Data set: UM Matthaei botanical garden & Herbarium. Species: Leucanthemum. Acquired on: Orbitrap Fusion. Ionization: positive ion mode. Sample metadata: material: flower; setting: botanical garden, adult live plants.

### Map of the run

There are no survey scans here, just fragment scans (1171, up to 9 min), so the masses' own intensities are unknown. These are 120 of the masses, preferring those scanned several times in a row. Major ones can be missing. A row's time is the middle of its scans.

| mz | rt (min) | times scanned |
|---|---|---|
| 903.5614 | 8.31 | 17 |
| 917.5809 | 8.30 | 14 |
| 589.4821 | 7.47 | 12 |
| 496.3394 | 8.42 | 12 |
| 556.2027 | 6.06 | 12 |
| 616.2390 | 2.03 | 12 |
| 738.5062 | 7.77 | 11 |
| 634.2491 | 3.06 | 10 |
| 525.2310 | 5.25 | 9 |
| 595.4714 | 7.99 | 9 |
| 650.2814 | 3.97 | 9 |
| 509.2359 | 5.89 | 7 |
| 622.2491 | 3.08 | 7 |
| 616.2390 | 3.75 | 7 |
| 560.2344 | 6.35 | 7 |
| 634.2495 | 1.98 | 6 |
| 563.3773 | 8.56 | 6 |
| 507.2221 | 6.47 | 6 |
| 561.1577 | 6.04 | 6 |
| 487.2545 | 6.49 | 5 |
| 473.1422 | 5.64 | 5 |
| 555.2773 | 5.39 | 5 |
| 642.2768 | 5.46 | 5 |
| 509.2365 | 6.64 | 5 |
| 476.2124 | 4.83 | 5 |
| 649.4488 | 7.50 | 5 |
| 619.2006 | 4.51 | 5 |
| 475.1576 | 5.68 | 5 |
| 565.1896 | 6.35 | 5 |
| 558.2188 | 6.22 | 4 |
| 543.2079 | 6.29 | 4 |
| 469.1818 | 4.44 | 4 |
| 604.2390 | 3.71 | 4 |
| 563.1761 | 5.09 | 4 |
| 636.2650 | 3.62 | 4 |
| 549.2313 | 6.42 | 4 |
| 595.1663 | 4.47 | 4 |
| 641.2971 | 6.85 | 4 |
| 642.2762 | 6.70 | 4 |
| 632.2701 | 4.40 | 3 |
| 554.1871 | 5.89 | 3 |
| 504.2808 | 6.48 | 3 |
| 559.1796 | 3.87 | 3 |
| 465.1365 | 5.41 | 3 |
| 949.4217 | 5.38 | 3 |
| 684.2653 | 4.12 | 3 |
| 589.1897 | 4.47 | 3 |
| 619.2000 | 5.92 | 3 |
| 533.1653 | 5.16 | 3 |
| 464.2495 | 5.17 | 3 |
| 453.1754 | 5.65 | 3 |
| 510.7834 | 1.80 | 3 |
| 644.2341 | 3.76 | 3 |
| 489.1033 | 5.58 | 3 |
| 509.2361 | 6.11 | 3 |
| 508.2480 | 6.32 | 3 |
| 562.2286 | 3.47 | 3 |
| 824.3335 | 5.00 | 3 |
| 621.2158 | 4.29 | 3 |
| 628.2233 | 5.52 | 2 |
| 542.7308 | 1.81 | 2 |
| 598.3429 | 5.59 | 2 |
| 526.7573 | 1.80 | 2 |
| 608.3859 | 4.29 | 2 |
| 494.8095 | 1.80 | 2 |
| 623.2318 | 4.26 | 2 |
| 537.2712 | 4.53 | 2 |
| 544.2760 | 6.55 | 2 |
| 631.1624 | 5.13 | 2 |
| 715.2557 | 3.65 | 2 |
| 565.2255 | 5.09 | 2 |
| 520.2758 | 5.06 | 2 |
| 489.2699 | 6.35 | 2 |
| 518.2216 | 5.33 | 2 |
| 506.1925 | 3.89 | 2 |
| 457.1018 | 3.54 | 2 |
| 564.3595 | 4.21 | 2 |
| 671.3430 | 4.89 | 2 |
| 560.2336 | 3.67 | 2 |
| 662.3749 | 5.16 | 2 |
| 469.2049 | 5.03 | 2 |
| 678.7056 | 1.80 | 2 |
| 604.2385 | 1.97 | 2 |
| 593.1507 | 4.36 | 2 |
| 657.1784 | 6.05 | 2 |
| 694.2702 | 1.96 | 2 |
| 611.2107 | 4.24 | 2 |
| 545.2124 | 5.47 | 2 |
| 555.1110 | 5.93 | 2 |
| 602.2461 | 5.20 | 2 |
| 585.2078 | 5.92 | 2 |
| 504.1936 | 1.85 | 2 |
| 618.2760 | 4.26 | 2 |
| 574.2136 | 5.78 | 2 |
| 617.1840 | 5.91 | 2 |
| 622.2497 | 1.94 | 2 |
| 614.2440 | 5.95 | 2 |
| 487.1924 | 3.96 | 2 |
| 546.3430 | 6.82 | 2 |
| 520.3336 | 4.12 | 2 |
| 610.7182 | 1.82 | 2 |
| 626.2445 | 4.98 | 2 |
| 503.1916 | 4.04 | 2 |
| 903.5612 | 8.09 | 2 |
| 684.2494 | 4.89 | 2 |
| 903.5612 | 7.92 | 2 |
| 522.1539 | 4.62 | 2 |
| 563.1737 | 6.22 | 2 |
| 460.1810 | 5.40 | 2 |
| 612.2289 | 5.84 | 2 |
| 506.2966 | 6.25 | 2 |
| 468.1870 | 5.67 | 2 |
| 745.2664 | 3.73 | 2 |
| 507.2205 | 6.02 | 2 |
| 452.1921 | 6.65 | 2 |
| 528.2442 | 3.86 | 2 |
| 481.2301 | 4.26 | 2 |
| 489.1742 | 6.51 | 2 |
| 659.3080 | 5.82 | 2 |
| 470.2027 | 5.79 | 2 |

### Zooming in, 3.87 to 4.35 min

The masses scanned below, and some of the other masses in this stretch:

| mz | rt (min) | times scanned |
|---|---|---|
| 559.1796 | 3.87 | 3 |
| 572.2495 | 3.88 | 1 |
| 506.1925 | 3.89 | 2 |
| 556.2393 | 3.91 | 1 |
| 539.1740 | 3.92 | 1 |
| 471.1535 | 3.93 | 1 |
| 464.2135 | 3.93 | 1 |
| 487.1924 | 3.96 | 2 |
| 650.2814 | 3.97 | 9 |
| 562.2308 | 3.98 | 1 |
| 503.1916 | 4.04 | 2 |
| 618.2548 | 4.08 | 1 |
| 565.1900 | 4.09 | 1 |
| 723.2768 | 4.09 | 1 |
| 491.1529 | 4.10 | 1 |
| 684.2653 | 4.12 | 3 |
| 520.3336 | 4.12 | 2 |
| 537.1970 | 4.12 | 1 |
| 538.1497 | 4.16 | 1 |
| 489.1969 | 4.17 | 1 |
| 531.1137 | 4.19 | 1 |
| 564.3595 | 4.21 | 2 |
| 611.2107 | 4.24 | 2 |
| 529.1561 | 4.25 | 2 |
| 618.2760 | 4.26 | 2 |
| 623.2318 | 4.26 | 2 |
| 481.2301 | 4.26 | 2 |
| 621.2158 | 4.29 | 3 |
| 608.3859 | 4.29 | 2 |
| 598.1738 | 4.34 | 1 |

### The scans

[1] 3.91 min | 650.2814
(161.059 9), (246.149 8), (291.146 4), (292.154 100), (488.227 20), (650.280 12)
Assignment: Neutral losses: C6H10O5 to 488.227. Tentative formulas, best first: C32H44NO13+ 0.26.

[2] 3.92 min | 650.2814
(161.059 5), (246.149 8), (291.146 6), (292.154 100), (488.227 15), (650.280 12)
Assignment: Neutral losses: C6H10O5 to 488.227. Tentative formulas, best first: C32H44NO13+ 0.22.

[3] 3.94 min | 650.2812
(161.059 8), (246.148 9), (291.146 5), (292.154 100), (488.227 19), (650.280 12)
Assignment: Neutral losses: C6H10O5 to 488.227. Tentative formulas, best first: C32H44NO13+ 0.33.

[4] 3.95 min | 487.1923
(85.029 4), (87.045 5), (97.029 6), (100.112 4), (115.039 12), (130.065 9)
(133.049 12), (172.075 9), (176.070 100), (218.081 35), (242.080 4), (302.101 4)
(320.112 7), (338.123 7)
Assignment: Ion C21H31N2O11+, likely [M+NH4]+ of C21H27NO11; structure open. Confidence 1.00. Class: Nucleoside and nucleotide analogues.
Candidates for C21H27NO11 [M+NH4]+, with the chance of each:
  O=C(O)Cc1cn(C2OC(COC3OCC(O)(CO)C3O)C(O)C(O)C2O)c2ccccc12 (in silico) (0.05)
  O=C(O)Cc1cn(C2OCC(O)C(O)C2OC2OC(CO)C(O)C(O)C2O)c2ccccc12 (0.05)
  O=C(O)Cc1cn(C2OC(CO)C(O)C(O)C2OC2OCC(O)(CO)C2O)c2ccccc12 (in silico) (0.03)
  none of these (0.87)
Peaks:
  87.045 C4H7O2+
  97.029 C5H5O2+
  115.039 C5H7O3+
  130.065 C9H8N+
  133.049 C5H9O4+
  172.075 C11H10NO+
  176.070 C10H10NO2+
  218.081 C12H12NO3+
  242.080 C14H12NO3+
  320.112 C16H18NO6+
  338.123 C16H20NO7+

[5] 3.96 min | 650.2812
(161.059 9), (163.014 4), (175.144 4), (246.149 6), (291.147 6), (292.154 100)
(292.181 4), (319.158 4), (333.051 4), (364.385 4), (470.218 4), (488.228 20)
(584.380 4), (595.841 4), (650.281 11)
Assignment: Best ion formula, uncertain: C32H44NO13+. Another ion of the same compound would help confirm this. Confidence 0.68.
Peaks:
  161.059 C10H9O2+
  246.149 C15H20NO2+
  292.154 C16H22NO4+
  470.218 C26H32NO7+
  488.228 C26H34NO8+
  650.281 precursor

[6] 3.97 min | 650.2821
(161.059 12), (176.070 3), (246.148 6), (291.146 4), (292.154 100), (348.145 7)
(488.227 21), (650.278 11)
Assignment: Neutral losses: C6H10O5 to 488.227. Tentative formulas, best first: C32H44NO13+ 0.24; C27H49NNaO13S+ 0.16.

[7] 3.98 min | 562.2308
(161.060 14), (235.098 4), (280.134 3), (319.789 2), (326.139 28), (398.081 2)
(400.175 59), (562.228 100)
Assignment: Best ion formula, uncertain: C28H36NO11+. Confidence 0.73.
Candidates for C28H35NO11 [M+H]+, with the chance of each:
  CCOC(=O)C1Cc2c(OC3OC(CO)C(O)C(O)C3O)c(OC)c3occ4c3c2C(C1)CC1C(=O)NCCC41 (in silico) (0.09)
  CCOC(=O)CCc1cc2c(C3CNC(=O)C34C=CCC4)coc2c(OC)c1OC1OC(CO)C(O)C(O)C1O (in silico) (0.06)
  none of these (0.85)
Peaks:
  161.060 C10H9O2+
  235.098 C13H15O4+
  280.134 C18H18NO2+
  326.139 C19H20NO4+
  400.175 C22H26NO6+
  562.228 precursor

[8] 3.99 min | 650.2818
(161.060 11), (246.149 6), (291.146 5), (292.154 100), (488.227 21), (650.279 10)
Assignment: Neutral losses: C6H10O5 to 488.227. Tentative formulas, best first: C32H44NO13+ 0.23.

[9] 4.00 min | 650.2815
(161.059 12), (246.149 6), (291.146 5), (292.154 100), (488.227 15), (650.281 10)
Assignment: Neutral losses: C6H10O5 to 488.227. Tentative formulas, best first: C32H44NO13+ 0.31.

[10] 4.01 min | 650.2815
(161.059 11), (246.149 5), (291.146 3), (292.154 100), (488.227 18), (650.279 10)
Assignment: Neutral losses: C6H10O5 to 488.227. Tentative formulas, best first: C32H44NO13+ 0.25.

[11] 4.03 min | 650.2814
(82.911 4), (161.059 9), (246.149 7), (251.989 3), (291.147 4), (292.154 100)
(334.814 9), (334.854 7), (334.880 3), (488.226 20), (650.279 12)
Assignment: Neutral losses: C6H10O5 to 488.226. Tentative formulas, best first: C32H44NO13+ 0.17.

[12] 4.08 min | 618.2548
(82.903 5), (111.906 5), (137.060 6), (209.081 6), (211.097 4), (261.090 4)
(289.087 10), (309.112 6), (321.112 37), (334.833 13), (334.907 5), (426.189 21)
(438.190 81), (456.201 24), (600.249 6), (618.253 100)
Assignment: Ion C31H40NO12+, likely [M+H]+ of C31H39NO12; structure open. Confidence 0.82.
Peaks:
  137.060 C8H9O2+
  209.081 C11H13O4+
  211.097 C11H15O4+
  261.090 C18H13O2+
  289.087 C19H13O3+
  309.112 C19H17O4+
  321.112 C20H17O4+
  438.190 C25H28NO6+
  456.201 C25H30NO7+
  600.249 C31H38NO11+
  618.253 precursor

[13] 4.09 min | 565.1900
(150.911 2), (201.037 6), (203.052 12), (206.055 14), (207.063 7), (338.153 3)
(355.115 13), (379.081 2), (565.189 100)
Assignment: Ion C25H34NaO13+, likely [M+Na]+ of C25H34O13; structure open. Confidence 0.96.
Candidates for C25H34O13 [M+Na]+, with the chance of each:
  COc1cc(C(OC2OC(CO)C(O)C(O)C2O)C(CO)Oc2c(OC)cc(CO)cc2OC)ccc1O (in silico) (0.20)
  none of these (0.80)
Peaks:
  201.037 C6H10NaO6+
  203.052 C6H12NaO6+
  206.055 C9H11NaO4+•
  207.063 C9H12NaO4+
  355.115 C18H20NaO6+
  565.189 precursor

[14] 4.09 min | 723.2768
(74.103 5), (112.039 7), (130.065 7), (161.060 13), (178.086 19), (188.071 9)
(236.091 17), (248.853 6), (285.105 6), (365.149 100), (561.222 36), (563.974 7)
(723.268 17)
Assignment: Neutral losses: C6H10O5 to 561.222. Fragments with one fitting formula: 130.065 C9H8N+, 112.039 C5H6NO2+.

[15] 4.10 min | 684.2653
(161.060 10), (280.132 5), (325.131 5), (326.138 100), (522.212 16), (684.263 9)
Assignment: Ion C33H43NNaO13+, likely [M+Na]+ of C33H43NO13; structure open. Another ion of the same compound would help confirm this. Confidence 0.76.
Peaks:
  161.060 C10H9O2+
  684.263 precursor

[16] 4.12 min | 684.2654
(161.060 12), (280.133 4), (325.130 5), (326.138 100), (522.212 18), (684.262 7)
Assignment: Ion C33H43NNaO13+, likely [M+Na]+ of C33H43NO13; structure open. Another ion of the same compound would help confirm this. Confidence 0.72.
Peaks:
  161.060 C10H9O2+
  325.130 C16H21O7+
  684.262 precursor

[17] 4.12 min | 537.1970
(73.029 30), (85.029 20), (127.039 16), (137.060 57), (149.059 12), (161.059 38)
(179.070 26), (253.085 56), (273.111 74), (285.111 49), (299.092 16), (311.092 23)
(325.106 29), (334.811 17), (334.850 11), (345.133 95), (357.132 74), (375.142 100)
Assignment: Best ion formula, uncertain: C26H33O12+. Confidence 0.87.
Peaks:
  73.029 C3H5O2+
  85.029 C4H5O2+
  127.039 C6H7O3+
  137.060 C8H9O2+
  149.059 C9H9O2+
  161.059 C10H9O2+
  179.070 C10H11O3+
  253.085 C16H13O3+
  273.111 C16H17O4+
  285.111 C17H17O4+
  299.092 C17H15O5+
  311.092 C18H15O5+
  325.106 C19H17O5+
  345.133 C19H21O6+
  357.132 C20H21O6+
  375.142 C20H23O7+

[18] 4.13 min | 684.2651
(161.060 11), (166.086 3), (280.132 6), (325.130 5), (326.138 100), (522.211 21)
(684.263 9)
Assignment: Ion C33H43NNaO13+, likely [M+Na]+ of C33H43NO13; structure open. Another ion of the same compound would help confirm this. Confidence 0.73.
Peaks:
  161.060 C10H9O2+
  325.130 C16H21O7+
  522.211 C27H33NNaO8+
  684.263 precursor

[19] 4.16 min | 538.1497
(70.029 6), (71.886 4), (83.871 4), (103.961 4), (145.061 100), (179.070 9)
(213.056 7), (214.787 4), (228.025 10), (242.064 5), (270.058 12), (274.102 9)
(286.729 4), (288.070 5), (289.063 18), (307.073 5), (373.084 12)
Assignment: Fragments with one fitting formula: 145.061 C5H9N2O3+, 70.029 C3H4NO+. Tentative formulas, best first: C23H28N3O10S+ 0.08.

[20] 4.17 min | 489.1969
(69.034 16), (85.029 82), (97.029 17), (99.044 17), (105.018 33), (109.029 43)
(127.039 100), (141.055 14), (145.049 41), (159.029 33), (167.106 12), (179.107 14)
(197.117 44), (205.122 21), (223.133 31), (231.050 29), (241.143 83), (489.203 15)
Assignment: Best ion formula, uncertain: C22H33O12+. Confidence 0.86.
Peaks:
  69.034 C4H5O+
  85.029 C4H5O2+
  97.029 C5H5O2+
  99.044 C5H7O2+
  105.018 C3H5O4+
  109.029 C6H5O2+
  127.039 C6H7O3+
  141.055 C7H9O3+
  145.049 C6H9O4+
  159.029 C6H7O5+
  167.106 C10H15O2+
  179.107 C11H15O2+
  197.117 C11H17O3+
  205.122 C13H17O2+
  223.133 C13H19O3+
  231.050 C9H11O7+
  241.143 C13H21O4+

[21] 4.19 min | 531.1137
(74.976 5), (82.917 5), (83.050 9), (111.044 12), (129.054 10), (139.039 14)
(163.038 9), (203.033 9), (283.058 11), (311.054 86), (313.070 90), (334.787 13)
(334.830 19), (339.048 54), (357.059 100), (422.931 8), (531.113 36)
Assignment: Tentative formulas, best first: C25H23O13+ 0.63. The first would be C25H22O13 as [M+H]+. If C25H23O13+: peaks explained: 357.059 C18H13O8+, 339.048 C18H11O7+, 313.070 C17H13O6+, 311.054 C17H11O6+, 203.033 C11H7O4+, 163.038 C9H7O3+, 139.039 C7H7O3+, 129.054 C6H9O3+, 111.044 C6H7O2+, 83.050 C5H7O+.

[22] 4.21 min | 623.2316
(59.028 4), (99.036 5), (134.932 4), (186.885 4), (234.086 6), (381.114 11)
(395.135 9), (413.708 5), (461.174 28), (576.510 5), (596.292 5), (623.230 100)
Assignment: Best ion formula, uncertain: C28H40NaO14+.

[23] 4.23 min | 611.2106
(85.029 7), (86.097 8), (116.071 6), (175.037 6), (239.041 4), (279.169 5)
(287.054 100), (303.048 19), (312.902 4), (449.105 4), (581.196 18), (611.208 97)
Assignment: Fragments with one fitting formula: 116.071 C5H10NO2+, 86.097 C5H12N+, 85.029 C4H5O2+.

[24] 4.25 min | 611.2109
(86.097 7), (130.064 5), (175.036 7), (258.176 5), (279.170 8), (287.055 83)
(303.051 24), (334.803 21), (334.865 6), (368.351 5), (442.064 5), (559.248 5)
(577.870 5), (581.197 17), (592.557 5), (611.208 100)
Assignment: Neutral losses: CH2O to 581.197. Fragments with one fitting formula: 86.097 C5H12N+. Tentative formulas, best first: C27H35N2O14+ 0.09.

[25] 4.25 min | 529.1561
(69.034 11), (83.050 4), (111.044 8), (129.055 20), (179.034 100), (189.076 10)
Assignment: Composition C23H29O14+; not identified further. Confidence 1.00.
Peaks:
  69.034 C4H5O+
  111.044 C6H7O2+
  129.055 C6H9O3+
  179.034 C9H7O4+
  189.076 C8H13O5+

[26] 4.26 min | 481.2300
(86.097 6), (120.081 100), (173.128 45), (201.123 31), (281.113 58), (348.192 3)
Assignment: Ion C22H33N4O8+, likely [M+H]+ of C22H32N4O8; structure open. Confidence 1.00.
Candidates for C22H32N4O8 [M+H]+, with the chance of each:
  CC(C)CC(NC(=O)C(N)CO)C(=O)NC(Cc1ccccc1)C(=O)NC(CC(=O)O)C(=O)O (in silico) (0.15)
  CCC(C)C(NC(=O)C(N)CO)C(=O)NC(Cc1ccccc1)C(=O)NC(CC(=O)O)C(=O)O (in silico) (0.06)
  none of these (0.79)
Peaks:
  86.097 C5H12N+
  120.081 C8H10N+
  173.128 C8H17N2O2+
  201.123 C9H17N2O3+
  281.113 C13H17N2O5+

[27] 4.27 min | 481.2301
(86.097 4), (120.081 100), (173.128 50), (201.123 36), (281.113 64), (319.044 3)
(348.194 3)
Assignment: Ion C22H33N4O8+, likely [M+H]+ of C22H32N4O8; structure open. Confidence 0.99.
Candidates for C22H32N4O8 [M+H]+, with the chance of each:
  CC(C)CC(NC(=O)C(N)CO)C(=O)NC(Cc1ccccc1)C(=O)NC(CC(=O)O)C(=O)O (in silico) (0.15)
  CCC(C)C(NC(=O)C(N)CO)C(=O)NC(Cc1ccccc1)C(=O)NC(CC(=O)O)C(=O)O (in silico) (0.06)
  none of these (0.79)
Peaks:
  86.097 C5H12N+
  120.081 C8H10N+
  173.128 C8H17N2O2+
  201.123 C9H17N2O3+
  281.113 C13H17N2O5+

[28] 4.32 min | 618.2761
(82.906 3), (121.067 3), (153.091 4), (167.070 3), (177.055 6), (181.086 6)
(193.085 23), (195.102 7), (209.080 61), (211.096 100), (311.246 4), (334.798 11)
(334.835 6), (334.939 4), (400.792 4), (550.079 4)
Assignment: Ion C28H44NO14+, likely [M+NH4]+ of C28H40O14; structure open. Confidence 0.98. Class: Lignan glycosides.
Candidates for C28H40O14 [M+NH4]+, with the chance of each:
  COc1cc(C(OC2OC(CO)C(O)C(O)C2O)C(CO)Oc2c(OC)cc(CCCO)cc2OC)cc(OC)c1O (in silico) (0.06)
  COc1cc(CCCO)cc(OC)c1OC(CO)C(O)c1cc(OC)c(OC2OC(CO)C(O)C(O)C2O)c(OC)c1 (in silico) (0.04)
  COc1cc(C(O)C(COC2OC(CO)C(O)C(O)C2O)Oc2c(OC)cc(CCCO)cc2OC)cc(OC)c1O (in silico) (0.03)
  none of these (0.87)
Peaks:
  177.055 C10H9O3+
  181.086 C10H13O3+
  193.085 C11H13O3+
  195.102 C11H15O3+
  209.080 C11H13O4+
  211.096 C11H15O4+

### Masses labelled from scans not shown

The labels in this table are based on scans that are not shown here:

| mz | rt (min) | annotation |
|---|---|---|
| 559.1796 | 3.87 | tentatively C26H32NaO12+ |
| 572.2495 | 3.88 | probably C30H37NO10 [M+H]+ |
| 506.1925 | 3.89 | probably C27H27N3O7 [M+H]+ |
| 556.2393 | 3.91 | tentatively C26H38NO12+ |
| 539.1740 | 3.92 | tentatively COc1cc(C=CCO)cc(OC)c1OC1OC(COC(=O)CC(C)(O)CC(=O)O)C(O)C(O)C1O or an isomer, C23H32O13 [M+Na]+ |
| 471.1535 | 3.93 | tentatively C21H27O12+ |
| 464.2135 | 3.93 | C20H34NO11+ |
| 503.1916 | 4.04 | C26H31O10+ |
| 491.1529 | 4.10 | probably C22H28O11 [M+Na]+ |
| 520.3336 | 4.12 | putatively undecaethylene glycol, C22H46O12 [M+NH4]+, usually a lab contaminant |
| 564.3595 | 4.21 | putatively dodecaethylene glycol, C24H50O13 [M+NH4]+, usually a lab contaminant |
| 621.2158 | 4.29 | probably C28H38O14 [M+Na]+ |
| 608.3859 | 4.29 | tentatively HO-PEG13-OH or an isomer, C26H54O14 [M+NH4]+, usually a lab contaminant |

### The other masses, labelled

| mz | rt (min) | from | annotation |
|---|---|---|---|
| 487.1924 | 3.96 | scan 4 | probably C21H27NO11 [M+NH4]+ |
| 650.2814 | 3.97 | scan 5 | tentatively C32H44NO13+ |
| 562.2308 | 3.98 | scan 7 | tentatively C28H36NO11+ |
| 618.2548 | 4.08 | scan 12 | probably C31H39NO12 [M+H]+ |
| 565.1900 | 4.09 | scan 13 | probably C25H34O13 [M+Na]+ |
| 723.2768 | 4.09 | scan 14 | unlabelled |
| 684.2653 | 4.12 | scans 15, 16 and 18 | probably C33H43NO13 [M+Na]+ |
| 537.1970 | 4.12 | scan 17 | tentatively C26H33O12+ |
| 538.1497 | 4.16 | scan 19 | unlabelled |
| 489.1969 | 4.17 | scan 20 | tentatively C22H33O12+ |
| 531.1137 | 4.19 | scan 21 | unlabelled |
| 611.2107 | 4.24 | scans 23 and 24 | unlabelled |
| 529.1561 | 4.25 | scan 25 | C23H29O14+ |
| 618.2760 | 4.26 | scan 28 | probably C28H40O14 [M+NH4]+ |
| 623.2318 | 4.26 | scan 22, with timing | probably [M+Na]+ of the molecule that gives 618.2760 (C28H40O14) |
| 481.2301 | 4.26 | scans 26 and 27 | probably C22H32N4O8 [M+H]+ |
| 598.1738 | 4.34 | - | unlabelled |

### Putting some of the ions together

- At 4.26 min, 2 masses probably come from one molecule, C28H40O14: 618.2760 [M+NH4]+ and 623.2318 [M+Na]+.